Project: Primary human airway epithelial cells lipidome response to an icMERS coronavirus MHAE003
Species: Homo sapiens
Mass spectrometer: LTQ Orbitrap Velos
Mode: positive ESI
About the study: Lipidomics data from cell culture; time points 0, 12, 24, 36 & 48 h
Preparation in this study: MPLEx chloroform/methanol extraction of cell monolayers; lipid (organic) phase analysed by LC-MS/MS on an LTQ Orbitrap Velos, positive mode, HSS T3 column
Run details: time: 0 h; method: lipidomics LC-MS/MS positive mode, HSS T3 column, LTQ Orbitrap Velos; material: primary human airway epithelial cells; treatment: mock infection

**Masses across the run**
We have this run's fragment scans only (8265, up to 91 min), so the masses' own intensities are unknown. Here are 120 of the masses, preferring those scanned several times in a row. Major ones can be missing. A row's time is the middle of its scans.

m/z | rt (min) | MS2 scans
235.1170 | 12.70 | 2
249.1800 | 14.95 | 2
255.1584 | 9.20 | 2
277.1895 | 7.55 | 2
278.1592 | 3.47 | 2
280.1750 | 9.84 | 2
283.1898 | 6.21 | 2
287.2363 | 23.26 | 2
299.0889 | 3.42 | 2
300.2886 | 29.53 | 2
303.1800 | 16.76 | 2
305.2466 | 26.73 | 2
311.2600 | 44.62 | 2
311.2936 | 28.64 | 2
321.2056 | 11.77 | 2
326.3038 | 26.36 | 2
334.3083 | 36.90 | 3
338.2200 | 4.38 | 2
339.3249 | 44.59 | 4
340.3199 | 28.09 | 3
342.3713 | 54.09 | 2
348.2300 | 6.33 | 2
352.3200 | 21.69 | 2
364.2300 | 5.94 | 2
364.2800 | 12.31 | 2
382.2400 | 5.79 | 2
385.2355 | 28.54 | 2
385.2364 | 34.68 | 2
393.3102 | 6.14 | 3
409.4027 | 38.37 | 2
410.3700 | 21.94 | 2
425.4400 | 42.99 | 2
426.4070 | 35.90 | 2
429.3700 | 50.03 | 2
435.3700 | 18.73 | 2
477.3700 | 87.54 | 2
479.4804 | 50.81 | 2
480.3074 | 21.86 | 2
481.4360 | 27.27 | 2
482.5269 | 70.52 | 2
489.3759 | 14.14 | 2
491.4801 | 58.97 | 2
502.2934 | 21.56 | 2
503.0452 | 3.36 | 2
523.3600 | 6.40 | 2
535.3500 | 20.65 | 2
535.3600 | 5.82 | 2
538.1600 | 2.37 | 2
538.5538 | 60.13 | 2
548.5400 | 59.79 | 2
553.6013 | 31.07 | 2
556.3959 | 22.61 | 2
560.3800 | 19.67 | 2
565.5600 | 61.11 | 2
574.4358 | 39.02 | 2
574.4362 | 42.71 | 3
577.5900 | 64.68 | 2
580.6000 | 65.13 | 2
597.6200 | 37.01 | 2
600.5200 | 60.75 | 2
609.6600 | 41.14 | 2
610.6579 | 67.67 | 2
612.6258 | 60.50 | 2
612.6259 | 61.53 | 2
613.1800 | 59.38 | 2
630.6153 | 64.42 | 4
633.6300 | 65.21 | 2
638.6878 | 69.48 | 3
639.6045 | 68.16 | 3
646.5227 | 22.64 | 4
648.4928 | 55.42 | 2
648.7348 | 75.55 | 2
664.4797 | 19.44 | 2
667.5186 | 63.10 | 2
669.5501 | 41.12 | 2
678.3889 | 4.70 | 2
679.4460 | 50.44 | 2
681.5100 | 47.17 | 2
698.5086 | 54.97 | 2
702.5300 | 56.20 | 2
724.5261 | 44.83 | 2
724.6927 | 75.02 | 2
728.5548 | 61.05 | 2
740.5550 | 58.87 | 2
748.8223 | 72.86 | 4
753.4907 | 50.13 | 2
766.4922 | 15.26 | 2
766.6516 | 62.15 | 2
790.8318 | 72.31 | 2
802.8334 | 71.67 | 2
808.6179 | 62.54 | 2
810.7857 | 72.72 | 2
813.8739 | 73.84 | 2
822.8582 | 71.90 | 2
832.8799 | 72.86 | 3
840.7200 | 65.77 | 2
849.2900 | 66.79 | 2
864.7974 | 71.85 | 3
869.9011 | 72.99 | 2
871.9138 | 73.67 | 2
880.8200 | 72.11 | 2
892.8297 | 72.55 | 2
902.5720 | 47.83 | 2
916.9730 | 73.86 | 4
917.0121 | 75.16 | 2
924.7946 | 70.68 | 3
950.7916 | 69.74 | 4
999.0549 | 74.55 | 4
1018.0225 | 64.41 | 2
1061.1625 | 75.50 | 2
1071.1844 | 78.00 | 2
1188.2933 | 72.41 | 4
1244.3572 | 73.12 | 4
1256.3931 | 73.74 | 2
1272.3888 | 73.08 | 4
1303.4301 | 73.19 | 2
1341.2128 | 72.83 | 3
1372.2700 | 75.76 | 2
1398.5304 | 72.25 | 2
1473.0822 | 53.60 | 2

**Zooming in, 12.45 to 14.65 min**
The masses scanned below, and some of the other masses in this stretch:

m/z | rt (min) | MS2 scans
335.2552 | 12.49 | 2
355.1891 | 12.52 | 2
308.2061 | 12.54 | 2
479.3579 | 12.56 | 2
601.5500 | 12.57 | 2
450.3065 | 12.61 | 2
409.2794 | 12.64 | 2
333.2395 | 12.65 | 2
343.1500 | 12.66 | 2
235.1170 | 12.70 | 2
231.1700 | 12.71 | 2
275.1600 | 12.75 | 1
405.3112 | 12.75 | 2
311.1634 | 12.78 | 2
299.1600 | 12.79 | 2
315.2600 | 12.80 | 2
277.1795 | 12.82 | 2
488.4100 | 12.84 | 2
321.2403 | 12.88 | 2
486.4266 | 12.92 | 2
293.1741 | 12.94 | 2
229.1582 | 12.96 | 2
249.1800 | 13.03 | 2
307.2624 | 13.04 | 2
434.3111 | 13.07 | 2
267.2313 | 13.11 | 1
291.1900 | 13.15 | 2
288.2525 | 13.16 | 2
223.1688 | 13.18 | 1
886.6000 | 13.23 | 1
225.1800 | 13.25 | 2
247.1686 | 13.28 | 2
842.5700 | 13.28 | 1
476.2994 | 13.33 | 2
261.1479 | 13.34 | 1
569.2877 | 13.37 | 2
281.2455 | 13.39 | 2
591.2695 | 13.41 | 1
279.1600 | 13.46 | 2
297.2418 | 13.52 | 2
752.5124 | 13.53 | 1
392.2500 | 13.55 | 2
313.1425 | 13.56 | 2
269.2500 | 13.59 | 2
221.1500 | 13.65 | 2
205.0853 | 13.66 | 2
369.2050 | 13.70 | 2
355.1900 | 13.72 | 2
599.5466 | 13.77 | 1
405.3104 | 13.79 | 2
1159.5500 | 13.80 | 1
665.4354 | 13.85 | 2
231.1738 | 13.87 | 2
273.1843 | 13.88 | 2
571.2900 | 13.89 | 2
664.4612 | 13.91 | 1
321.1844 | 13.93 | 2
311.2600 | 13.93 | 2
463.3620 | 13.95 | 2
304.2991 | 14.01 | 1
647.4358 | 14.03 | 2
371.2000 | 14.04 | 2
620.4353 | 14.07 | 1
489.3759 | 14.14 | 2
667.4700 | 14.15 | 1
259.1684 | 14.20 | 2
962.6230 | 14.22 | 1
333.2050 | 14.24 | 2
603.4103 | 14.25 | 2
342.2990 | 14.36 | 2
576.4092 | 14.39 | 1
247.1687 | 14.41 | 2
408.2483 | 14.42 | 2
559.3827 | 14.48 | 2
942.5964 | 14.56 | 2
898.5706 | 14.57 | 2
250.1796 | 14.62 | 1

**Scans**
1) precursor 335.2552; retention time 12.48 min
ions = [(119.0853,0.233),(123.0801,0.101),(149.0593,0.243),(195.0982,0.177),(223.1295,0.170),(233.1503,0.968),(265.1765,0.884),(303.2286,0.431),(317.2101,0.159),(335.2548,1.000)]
Candidate ion formulas, none certain: C19H36NaO3+, score 0.10. Mass differences fit CH4O to 303.2286. By mass alone: 119.0853 C9H11+.

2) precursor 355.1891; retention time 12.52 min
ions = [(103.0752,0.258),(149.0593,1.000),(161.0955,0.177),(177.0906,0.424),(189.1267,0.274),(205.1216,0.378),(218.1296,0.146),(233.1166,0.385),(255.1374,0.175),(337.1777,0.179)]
Ion formula C22H27O4+; adduct and structure open.
Peaks: 337.1777 = C22H25O3+ (loss of H2O); 255.1374 = C17H19O2+ (loss of C5H8O2); 233.1166 = C14H17O3+ (loss of C8H10O); 218.1296 = C14H18O2+•; 205.1216 = C13H17O2+ (loss of C9H10O2); 189.1267 = C13H17O+ (loss of C9H10O3); 177.0906 = C11H13O2+ (loss of C11H14O2); 161.0955 = C11H13O+ (loss of C11H14O3); 149.0593 = C9H9O2+; 103.0752 = C5H11O2+

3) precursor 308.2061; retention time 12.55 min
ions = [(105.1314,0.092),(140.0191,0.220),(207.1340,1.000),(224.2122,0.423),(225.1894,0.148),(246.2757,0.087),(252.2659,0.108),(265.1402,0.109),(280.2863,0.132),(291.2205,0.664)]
Tentative composition C14H30NO6+. This ion alone may not settle the call. Some main peaks are unassigned, so the spectrum may be mixed.

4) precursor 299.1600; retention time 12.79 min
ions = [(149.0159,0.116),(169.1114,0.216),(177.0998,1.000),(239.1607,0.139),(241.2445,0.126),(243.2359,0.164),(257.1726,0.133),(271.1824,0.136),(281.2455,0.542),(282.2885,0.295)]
Ion formula C17H24NaO3+; adduct and structure open. This ion alone may not settle the call. Some main peaks are unassigned, so the spectrum may be mixed.

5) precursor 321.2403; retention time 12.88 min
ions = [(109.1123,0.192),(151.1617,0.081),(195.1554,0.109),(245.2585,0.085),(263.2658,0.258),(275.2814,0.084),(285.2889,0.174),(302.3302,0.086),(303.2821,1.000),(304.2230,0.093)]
Tentative composition C20H33O3+. This scan alone may not settle the call. Some main peaks are unassigned, so the spectrum may be mixed.

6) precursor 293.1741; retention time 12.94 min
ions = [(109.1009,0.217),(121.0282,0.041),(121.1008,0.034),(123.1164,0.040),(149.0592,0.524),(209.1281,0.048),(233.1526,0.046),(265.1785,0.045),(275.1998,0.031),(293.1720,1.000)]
Ion formula C17H25O4+; adduct and structure open.
Peaks: 293.1720 = precursor; 265.1785 = C16H25O3+ (loss of CO); 233.1526 = C15H21O2+ (loss of C2H4O2); 149.0592 = C9H9O2+ (loss of C8H16O2); 123.1164 = C9H15+ (loss of C8H10O4); 121.1008 = C9H13+ (loss of C8H12O4); 121.0282 = C7H5O2+ (loss of C10H20O2); 109.1009 = C8H13+ (loss of C9H12O4)

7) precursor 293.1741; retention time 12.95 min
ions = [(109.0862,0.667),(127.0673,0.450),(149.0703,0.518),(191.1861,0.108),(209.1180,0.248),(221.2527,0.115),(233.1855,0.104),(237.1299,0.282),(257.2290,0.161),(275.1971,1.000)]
Ion formula C17H25O4+; adduct and structure open. This scan alone may not settle the call. Some main peaks are unassigned, so the spectrum may be mixed.

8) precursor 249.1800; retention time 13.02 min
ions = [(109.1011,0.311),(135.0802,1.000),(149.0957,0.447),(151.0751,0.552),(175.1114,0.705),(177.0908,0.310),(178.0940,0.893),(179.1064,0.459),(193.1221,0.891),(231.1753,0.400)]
No annotation.

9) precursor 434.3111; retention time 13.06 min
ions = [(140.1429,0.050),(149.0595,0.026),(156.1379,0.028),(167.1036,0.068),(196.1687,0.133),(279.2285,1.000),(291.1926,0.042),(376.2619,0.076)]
By mass alone: 140.1429 C9H18N+.

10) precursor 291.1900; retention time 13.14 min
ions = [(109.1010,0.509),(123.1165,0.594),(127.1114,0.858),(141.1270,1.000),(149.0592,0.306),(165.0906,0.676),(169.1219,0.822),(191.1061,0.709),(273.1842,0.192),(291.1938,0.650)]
Candidate ion formulas, none certain: C13H27N2O5+, score 0.26. By mass alone: 123.1165 C9H15+, 109.1010 C8H13+.

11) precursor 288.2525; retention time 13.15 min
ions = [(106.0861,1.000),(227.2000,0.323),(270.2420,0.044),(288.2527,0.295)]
[M+H]+ of C16H33NO3; probably Lauryl diethanolamide, CCCCCCCCCCCC(=O)N(CCO)CCO or a near isomer. Likely class: Fatty Acyls.
Peaks: 288.2527 = precursor; 270.2420 = C16H32NO2+ (loss of H2O); 227.2000 = C14H27O2+ (loss of C2H7NO); 106.0861 = C4H12NO2+ (loss of C12H22O)

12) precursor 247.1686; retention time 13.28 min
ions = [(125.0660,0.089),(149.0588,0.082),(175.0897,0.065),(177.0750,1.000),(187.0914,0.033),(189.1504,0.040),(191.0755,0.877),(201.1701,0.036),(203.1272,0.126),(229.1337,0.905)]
Ion formula C16H23O2+; adduct and structure open. This scan alone may not settle the call. Some main peaks are unassigned, so the spectrum may be mixed.

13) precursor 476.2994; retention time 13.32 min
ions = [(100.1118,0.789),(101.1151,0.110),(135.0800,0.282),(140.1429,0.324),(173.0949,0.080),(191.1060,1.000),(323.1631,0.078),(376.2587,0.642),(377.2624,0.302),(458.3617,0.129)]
Tentative composition C27H42NO6+.
Peaks: 376.2587 = C23H36O4+•; 191.1060 = C12H15O2+; 173.0949 = C12H13O+; 135.0800 = C9H11O+

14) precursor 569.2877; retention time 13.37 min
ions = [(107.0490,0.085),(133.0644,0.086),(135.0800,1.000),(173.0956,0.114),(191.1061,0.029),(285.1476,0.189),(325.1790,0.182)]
[M+H]+ of C36H40O6; a weak lead is CC(C)(c1ccc(O)cc1)c1ccc(OCC(O)COc2ccc(C(C)(C)c3ccc(OCC4CO4)cc3)cc2)cc1 or something close to it. Likely class: Benzene and substituted derivatives.
Peaks: 325.1790 = C21H25O3+; 285.1476 = C18H21O3+; 173.0956 = C12H13O+; 135.0800 = C9H11O+; 133.0644 = C9H9O+; 107.0490 = C7H7O+

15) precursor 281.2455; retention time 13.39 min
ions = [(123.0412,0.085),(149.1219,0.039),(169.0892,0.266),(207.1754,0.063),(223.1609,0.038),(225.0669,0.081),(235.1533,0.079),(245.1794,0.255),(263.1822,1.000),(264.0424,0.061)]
Tentative composition C18H33O2+. This scan alone may not settle the call. Some main peaks are unassigned, so the spectrum may be mixed.

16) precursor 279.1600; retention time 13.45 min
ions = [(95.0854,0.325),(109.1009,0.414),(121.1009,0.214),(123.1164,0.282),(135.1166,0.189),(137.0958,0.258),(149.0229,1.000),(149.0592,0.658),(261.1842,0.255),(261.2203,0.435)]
By mass alone: 135.1166 C10H15+, 123.1164 C9H15+, 121.1009 C9H13+, 109.1009 C8H13+, 95.0854 C7H11+.

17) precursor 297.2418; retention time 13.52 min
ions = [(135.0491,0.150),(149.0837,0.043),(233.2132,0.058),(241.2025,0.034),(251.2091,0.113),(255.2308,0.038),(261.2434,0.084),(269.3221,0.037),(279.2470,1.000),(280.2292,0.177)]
Ion formula C18H33O3+; adduct and structure open. This scan alone may not settle the call. Some main peaks are unassigned, so the spectrum may be mixed.

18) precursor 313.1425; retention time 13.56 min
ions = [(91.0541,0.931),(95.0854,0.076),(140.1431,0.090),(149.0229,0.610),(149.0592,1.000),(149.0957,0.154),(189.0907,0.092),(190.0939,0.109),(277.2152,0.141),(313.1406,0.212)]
[M+H]+ of C19H20O4; a weak lead is Benzyl butyl phthalate, CCCCOC(=O)c1ccccc1C(=O)OCc1ccccc1 or something close to it. Likely class: Benzene and substituted derivatives.
Peaks: 313.1406 = precursor; 189.0907 = C12H13O2+ (loss of C7H8O2); 149.0957 = C10H13O+ (loss of C9H8O3); 149.0592 = C9H9O2+ (loss of C10H12O2); 149.0229 = C8H5O3+ (loss of C11H16O); 95.0854 = C7H11+; 91.0541 = C7H7+

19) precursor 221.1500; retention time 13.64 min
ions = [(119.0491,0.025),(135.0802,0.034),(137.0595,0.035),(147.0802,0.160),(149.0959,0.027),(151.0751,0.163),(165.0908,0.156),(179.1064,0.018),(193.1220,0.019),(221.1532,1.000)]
C14H21O2+; most likely C14H20O2 as [M+H]+. No structure assigned.
Peaks: 221.1532 = precursor; 193.1220 = C12H17O2+ (loss of C2H4); 179.1064 = C11H15O2+ (loss of C3H6); 165.0908 = C10H13O2+ (loss of C4H8); 151.0751 = C9H11O2+ (loss of C5H10); 149.0959 = C10H13O+ (loss of C4H8O); 147.0802 = C10H11O+ (loss of C4H10O); 137.0595 = C8H9O2+ (loss of C6H12); 135.0802 = C9H11O+ (loss of C5H10O); 119.0491 = C8H7O+ (loss of C6H14O)

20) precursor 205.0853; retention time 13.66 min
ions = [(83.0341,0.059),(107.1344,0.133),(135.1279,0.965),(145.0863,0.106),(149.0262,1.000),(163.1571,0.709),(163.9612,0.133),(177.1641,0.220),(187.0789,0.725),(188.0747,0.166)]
Ion formula C12H13O3+; adduct and structure open. This scan alone may not settle the call. Some main peaks are unassigned, so the spectrum may be mixed.

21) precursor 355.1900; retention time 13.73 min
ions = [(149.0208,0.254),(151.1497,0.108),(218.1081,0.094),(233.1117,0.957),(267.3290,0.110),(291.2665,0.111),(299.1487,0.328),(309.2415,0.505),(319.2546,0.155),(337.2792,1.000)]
Ion formula C22H27O4+; adduct and structure open. This scan alone may not settle the call. Some main peaks are unassigned, so the spectrum may be mixed.

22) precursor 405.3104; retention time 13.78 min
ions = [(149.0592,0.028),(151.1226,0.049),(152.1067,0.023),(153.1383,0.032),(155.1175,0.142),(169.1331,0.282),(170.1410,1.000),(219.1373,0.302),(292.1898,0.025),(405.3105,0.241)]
Tentative composition C24H41N2O3+. This scan alone may not settle the call.
Peaks: 405.3105 = precursor; 219.1373 = C14H19O2+ (loss of C10H22N2O); 169.1331 = C9H17N2O+; 155.1175 = C8H15N2O+; 151.1226 = C9H15N2+

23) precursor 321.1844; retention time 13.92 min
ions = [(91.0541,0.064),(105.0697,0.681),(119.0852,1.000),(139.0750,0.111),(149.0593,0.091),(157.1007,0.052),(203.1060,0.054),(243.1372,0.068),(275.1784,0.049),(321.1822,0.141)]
C22H25O2+; most likely C22H24O2 as [M+H]+. No structure assigned.
Peaks: 321.1822 = precursor; 275.1784 = C21H23+ (loss of CH2O2); 243.1372 = C16H19O2+ (loss of C6H6); 203.1060 = C13H15O2+ (loss of C9H10); 157.1007 = C12H13+ (loss of C10H12O2); 149.0593 = C9H9O2+ (loss of C13H16); 139.0750 = C8H11O2+ (loss of C14H14); 119.0852 = C9H11+; 105.0697 = C8H9+; 91.0541 = C7H7+

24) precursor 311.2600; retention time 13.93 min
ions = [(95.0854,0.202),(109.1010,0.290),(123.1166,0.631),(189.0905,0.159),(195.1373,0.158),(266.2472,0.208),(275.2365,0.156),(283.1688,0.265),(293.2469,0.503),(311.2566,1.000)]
By mass alone: 109.1010 C8H13+, 95.0854 C7H11+.

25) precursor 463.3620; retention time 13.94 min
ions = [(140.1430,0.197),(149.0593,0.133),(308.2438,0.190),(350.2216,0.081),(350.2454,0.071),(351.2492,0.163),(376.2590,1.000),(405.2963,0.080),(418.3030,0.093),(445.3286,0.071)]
Candidate ion formulas, none certain: C26H47N4O3+, score 0.17. By mass alone: 140.1430 C9H18N+.

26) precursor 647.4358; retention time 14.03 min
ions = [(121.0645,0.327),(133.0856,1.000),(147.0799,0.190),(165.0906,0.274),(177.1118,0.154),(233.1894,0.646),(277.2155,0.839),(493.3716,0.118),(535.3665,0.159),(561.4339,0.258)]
C34H63O11+; most likely C34H62O11 as [M+H]+. No structure assigned.
Peaks: 561.4339 = C31H61O8+ (loss of C3H2O3); 493.3716 = C26H53O8+ (loss of C8H10O3); 277.2155 = C18H29O2+; 233.1894 = C16H25O+; 177.1118 = C8H17O4+; 165.0906 = C10H13O2+; 147.0799 = C10H11O+; 133.0856 = C6H13O3+; 121.0645 = C8H9O+
Ranked candidates for C34H62O11 [M+H]+: Oxtoxynol-10, CC(C)(C)CC(C)(C)c1ccc(OCCOCCOCCOCCOCCOCCOCCOCCOCCOCCO)cc1, p=0.45; CCCCCCCCc1ccc(OCCOCCOCCOCCOCCOCCOCCOCCOCCOCCO)cc1, p=0.10; CC(C)(C)CC(C)(C)c1ccccc1OCCOCCOCCOCCOCCOCCOCCOCCOCCOCCO, p=0.04; other, p=0.41

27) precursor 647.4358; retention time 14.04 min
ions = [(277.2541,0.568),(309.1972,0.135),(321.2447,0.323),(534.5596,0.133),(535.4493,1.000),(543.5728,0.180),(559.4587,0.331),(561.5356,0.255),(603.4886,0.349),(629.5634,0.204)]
Ion formula C34H63O11+; adduct and structure open. This scan alone may not settle the call. Some main peaks are unassigned, so the spectrum may be mixed.

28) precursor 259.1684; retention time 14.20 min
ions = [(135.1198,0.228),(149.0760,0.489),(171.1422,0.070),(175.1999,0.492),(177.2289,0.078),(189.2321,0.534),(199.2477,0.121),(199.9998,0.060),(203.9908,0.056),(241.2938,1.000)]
Ion formula C17H23O2+; adduct and structure open. This scan alone may not settle the call. Some main peaks are unassigned, so the spectrum may be mixed.

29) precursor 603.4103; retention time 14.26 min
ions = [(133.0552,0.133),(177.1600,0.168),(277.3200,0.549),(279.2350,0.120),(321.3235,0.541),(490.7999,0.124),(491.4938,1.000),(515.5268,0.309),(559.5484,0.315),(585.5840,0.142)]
Tentative composition C32H59O10+. This scan alone may not settle the call. Some main peaks are unassigned, so the spectrum may be mixed.

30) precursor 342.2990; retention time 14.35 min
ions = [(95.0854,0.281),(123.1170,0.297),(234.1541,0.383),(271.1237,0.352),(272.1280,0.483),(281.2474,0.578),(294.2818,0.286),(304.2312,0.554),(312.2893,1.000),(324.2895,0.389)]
C20H40NO3+; most likely C20H39NO3 as [M+H]+. No structure assigned.
Peaks: 324.2895 = C20H38NO2+ (loss of H2O); 312.2893 = C19H38NO2+ (loss of CH2O); 281.2474 = C18H33O2+ (loss of C2H7NO); 123.1170 = C9H15+; 95.0854 = C7H11+

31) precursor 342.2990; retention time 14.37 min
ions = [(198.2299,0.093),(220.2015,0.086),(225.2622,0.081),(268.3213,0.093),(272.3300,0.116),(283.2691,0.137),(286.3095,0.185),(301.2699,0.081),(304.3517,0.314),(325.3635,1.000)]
Ion formula C20H40NO3+; adduct and structure open. This scan alone may not settle the call. Some main peaks are unassigned, so the spectrum may be mixed.

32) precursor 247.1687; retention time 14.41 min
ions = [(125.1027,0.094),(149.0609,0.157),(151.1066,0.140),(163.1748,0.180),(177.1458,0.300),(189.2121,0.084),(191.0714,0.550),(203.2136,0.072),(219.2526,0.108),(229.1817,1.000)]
Ion formula C16H23O2+; adduct and structure open. This scan alone may not settle the call. Some main peaks are unassigned, so the spectrum may be mixed.

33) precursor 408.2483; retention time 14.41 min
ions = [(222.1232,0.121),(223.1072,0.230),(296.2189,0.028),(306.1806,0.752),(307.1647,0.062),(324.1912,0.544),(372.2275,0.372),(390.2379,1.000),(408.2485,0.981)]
Tentative composition C21H34N3O5+.
Peaks: 408.2485 = precursor; 390.2379 = C21H32N3O4+ (loss of H2O); 372.2275 = C21H30N3O3+ (loss of 2 H2O); 324.1912 = C16H26N3O4+ (loss of C5H8O); 307.1647 = C16H23N2O4+ (loss of C5H11NO); 306.1806 = C16H24N3O3+ (loss of C5H10O2); 223.1072 = C11H15N2O3+ (loss of C10H19NO2); 222.1232 = C11H16N3O2+ (loss of C10H18O3)

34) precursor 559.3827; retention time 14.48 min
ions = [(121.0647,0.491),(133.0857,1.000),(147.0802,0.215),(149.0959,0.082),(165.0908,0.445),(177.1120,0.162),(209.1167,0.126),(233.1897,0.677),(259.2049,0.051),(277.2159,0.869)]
Ion formula C30H55O9+; adduct and structure open.
Peaks: 277.2159 = C18H29O2+; 259.2049 = C18H27O+; 233.1897 = C16H25O+; 209.1167 = C12H17O3+; 177.1120 = C8H17O4+; 165.0908 = C10H13O2+; 149.0959 = C10H13O+; 147.0802 = C10H11O+; 133.0857 = C6H13O3+; 121.0647 = C8H9O+

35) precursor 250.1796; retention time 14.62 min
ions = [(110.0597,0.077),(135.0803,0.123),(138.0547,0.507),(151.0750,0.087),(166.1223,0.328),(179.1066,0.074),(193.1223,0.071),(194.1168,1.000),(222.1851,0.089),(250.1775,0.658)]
C15H24NO2+; most likely C15H23NO2 as [M+H]+. No structure assigned.
Peaks: 250.1775 = precursor; 222.1851 = C14H24NO+ (loss of CO); 194.1168 = C11H16NO2+ (loss of C4H8); 193.1223 = C12H17O2+ (loss of C3H7N); 179.1066 = C11H15O2+ (loss of C4H9N); 166.1223 = C10H16NO+ (loss of C5H8O); 151.0750 = C9H11O2+ (loss of C6H13N); 138.0547 = C7H8NO2+ (loss of C8H16); 135.0803 = C9H11O+ (loss of C6H13NO); 110.0597 = C6H8NO+ (loss of C9H16O)

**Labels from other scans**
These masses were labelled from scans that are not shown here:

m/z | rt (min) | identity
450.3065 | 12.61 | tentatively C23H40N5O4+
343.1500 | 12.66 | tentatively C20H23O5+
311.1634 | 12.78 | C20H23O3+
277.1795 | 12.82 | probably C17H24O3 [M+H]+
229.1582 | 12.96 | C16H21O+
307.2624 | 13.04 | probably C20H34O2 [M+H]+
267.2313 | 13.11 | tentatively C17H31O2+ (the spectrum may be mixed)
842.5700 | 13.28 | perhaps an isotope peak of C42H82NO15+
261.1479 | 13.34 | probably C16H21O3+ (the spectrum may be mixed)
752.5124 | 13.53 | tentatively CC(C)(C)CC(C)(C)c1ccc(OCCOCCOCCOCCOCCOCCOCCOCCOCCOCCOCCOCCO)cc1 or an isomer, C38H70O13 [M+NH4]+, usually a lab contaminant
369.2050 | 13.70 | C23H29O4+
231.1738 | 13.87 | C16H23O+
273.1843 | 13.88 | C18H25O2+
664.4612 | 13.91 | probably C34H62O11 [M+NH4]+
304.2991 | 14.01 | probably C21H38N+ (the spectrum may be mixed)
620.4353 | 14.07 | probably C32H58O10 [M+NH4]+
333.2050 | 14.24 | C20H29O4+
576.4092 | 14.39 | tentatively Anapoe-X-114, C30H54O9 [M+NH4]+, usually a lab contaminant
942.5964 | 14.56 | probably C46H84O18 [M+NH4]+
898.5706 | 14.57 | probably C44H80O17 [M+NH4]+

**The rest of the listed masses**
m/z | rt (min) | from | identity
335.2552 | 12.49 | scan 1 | unknown
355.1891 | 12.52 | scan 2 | C22H27O4+
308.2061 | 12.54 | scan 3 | tentatively C14H30NO6+ (the spectrum may be mixed)
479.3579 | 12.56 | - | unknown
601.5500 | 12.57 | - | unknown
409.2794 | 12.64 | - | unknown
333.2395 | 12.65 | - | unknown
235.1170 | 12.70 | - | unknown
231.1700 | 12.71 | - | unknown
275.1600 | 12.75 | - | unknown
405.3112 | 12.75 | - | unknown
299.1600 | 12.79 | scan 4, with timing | probably [M+Na]+ of the molecule that gives 277.1795 (C17H24O3)
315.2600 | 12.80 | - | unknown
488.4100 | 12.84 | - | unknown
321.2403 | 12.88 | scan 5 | tentatively C20H33O3+ (the spectrum may be mixed)
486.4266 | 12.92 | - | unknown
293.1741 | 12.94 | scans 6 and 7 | C17H25O4+
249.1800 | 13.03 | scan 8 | unknown
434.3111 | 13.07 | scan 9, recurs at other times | unknown (perhaps background, or a peak's tail)
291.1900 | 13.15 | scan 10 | unknown
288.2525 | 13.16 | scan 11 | likely Lauryl diethanolamide or an isomer, C16H33NO3 [M+H]+, usually a lab contaminant
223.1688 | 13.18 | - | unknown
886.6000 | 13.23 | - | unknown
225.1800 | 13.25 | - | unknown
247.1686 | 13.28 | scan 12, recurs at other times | probably C16H23O2+ (the spectrum may be mixed) (perhaps background, or a peak's tail)
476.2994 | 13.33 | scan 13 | tentatively C27H42NO6+
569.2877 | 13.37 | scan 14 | tentatively CC(C)(c1ccc(O)cc1)c1ccc(OCC(O)COc2ccc(C(C)(C)c3ccc(OCC4CO4)cc3)cc2)cc1 or an isomer, C36H40O6 [M+H]+, usually a lab contaminant
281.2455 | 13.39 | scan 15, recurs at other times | tentatively C18H33O2+ (the spectrum may be mixed) (perhaps background, or a peak's tail)
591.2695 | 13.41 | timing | probably [M+Na]+ of the molecule that gives 569.2877 (C36H40O6), usually a lab contaminant
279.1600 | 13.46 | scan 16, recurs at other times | unknown (perhaps background, or a peak's tail)
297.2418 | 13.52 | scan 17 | probably C18H33O3+ (the spectrum may be mixed)
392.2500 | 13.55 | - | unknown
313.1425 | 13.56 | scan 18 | tentatively Benzyl butyl phthalate or an isomer, C19H20O4 [M+H]+, usually a lab contaminant
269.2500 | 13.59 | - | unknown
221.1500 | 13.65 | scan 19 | probably C14H20O2 [M+H]+
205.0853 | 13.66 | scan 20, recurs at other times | probably C12H13O3+ (the spectrum may be mixed) (perhaps background, or a peak's tail)
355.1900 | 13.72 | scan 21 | probably C22H27O4+ (the spectrum may be mixed)
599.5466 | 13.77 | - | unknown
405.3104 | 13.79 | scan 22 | tentatively C24H41N2O3+
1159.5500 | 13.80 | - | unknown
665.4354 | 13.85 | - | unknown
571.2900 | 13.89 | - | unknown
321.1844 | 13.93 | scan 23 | probably C22H24O2 [M+H]+
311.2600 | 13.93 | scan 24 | unknown
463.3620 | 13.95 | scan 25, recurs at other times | unknown (perhaps background, or a peak's tail)
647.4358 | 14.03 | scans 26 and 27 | probably C34H62O11 [M+H]+
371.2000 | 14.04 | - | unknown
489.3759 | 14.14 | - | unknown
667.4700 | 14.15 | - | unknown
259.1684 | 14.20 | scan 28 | probably C17H23O2+ (the spectrum may be mixed)
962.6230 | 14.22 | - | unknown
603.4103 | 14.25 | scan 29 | tentatively C32H59O10+ (the spectrum may be mixed)
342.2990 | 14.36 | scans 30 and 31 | probably C20H39NO3 [M+H]+
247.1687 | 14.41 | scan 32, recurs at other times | probably C16H23O2+ (the spectrum may be mixed) (perhaps background, or a peak's tail)
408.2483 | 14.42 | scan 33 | tentatively C21H34N3O5+
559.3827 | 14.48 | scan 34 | C30H55O9+
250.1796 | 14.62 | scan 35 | probably C15H23NO2 [M+H]+

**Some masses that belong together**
- At 12.82 min, 2 masses probably come from one molecule, C17H24O3: 277.1795 [M+H]+ and 299.1600 [M+Na]+.
- At 13.37 min, 2 masses probably come from one molecule, tentatively CC(C)(c1ccc(O)cc1)c1ccc(OCC(O)COc2ccc(C(C)(C)c3ccc(OCC4CO4)cc3)cc2)cc1 or an isomer (C36H40O6), usually a lab contaminant: 569.2877 [M+H]+ and 591.2695 [M+Na]+.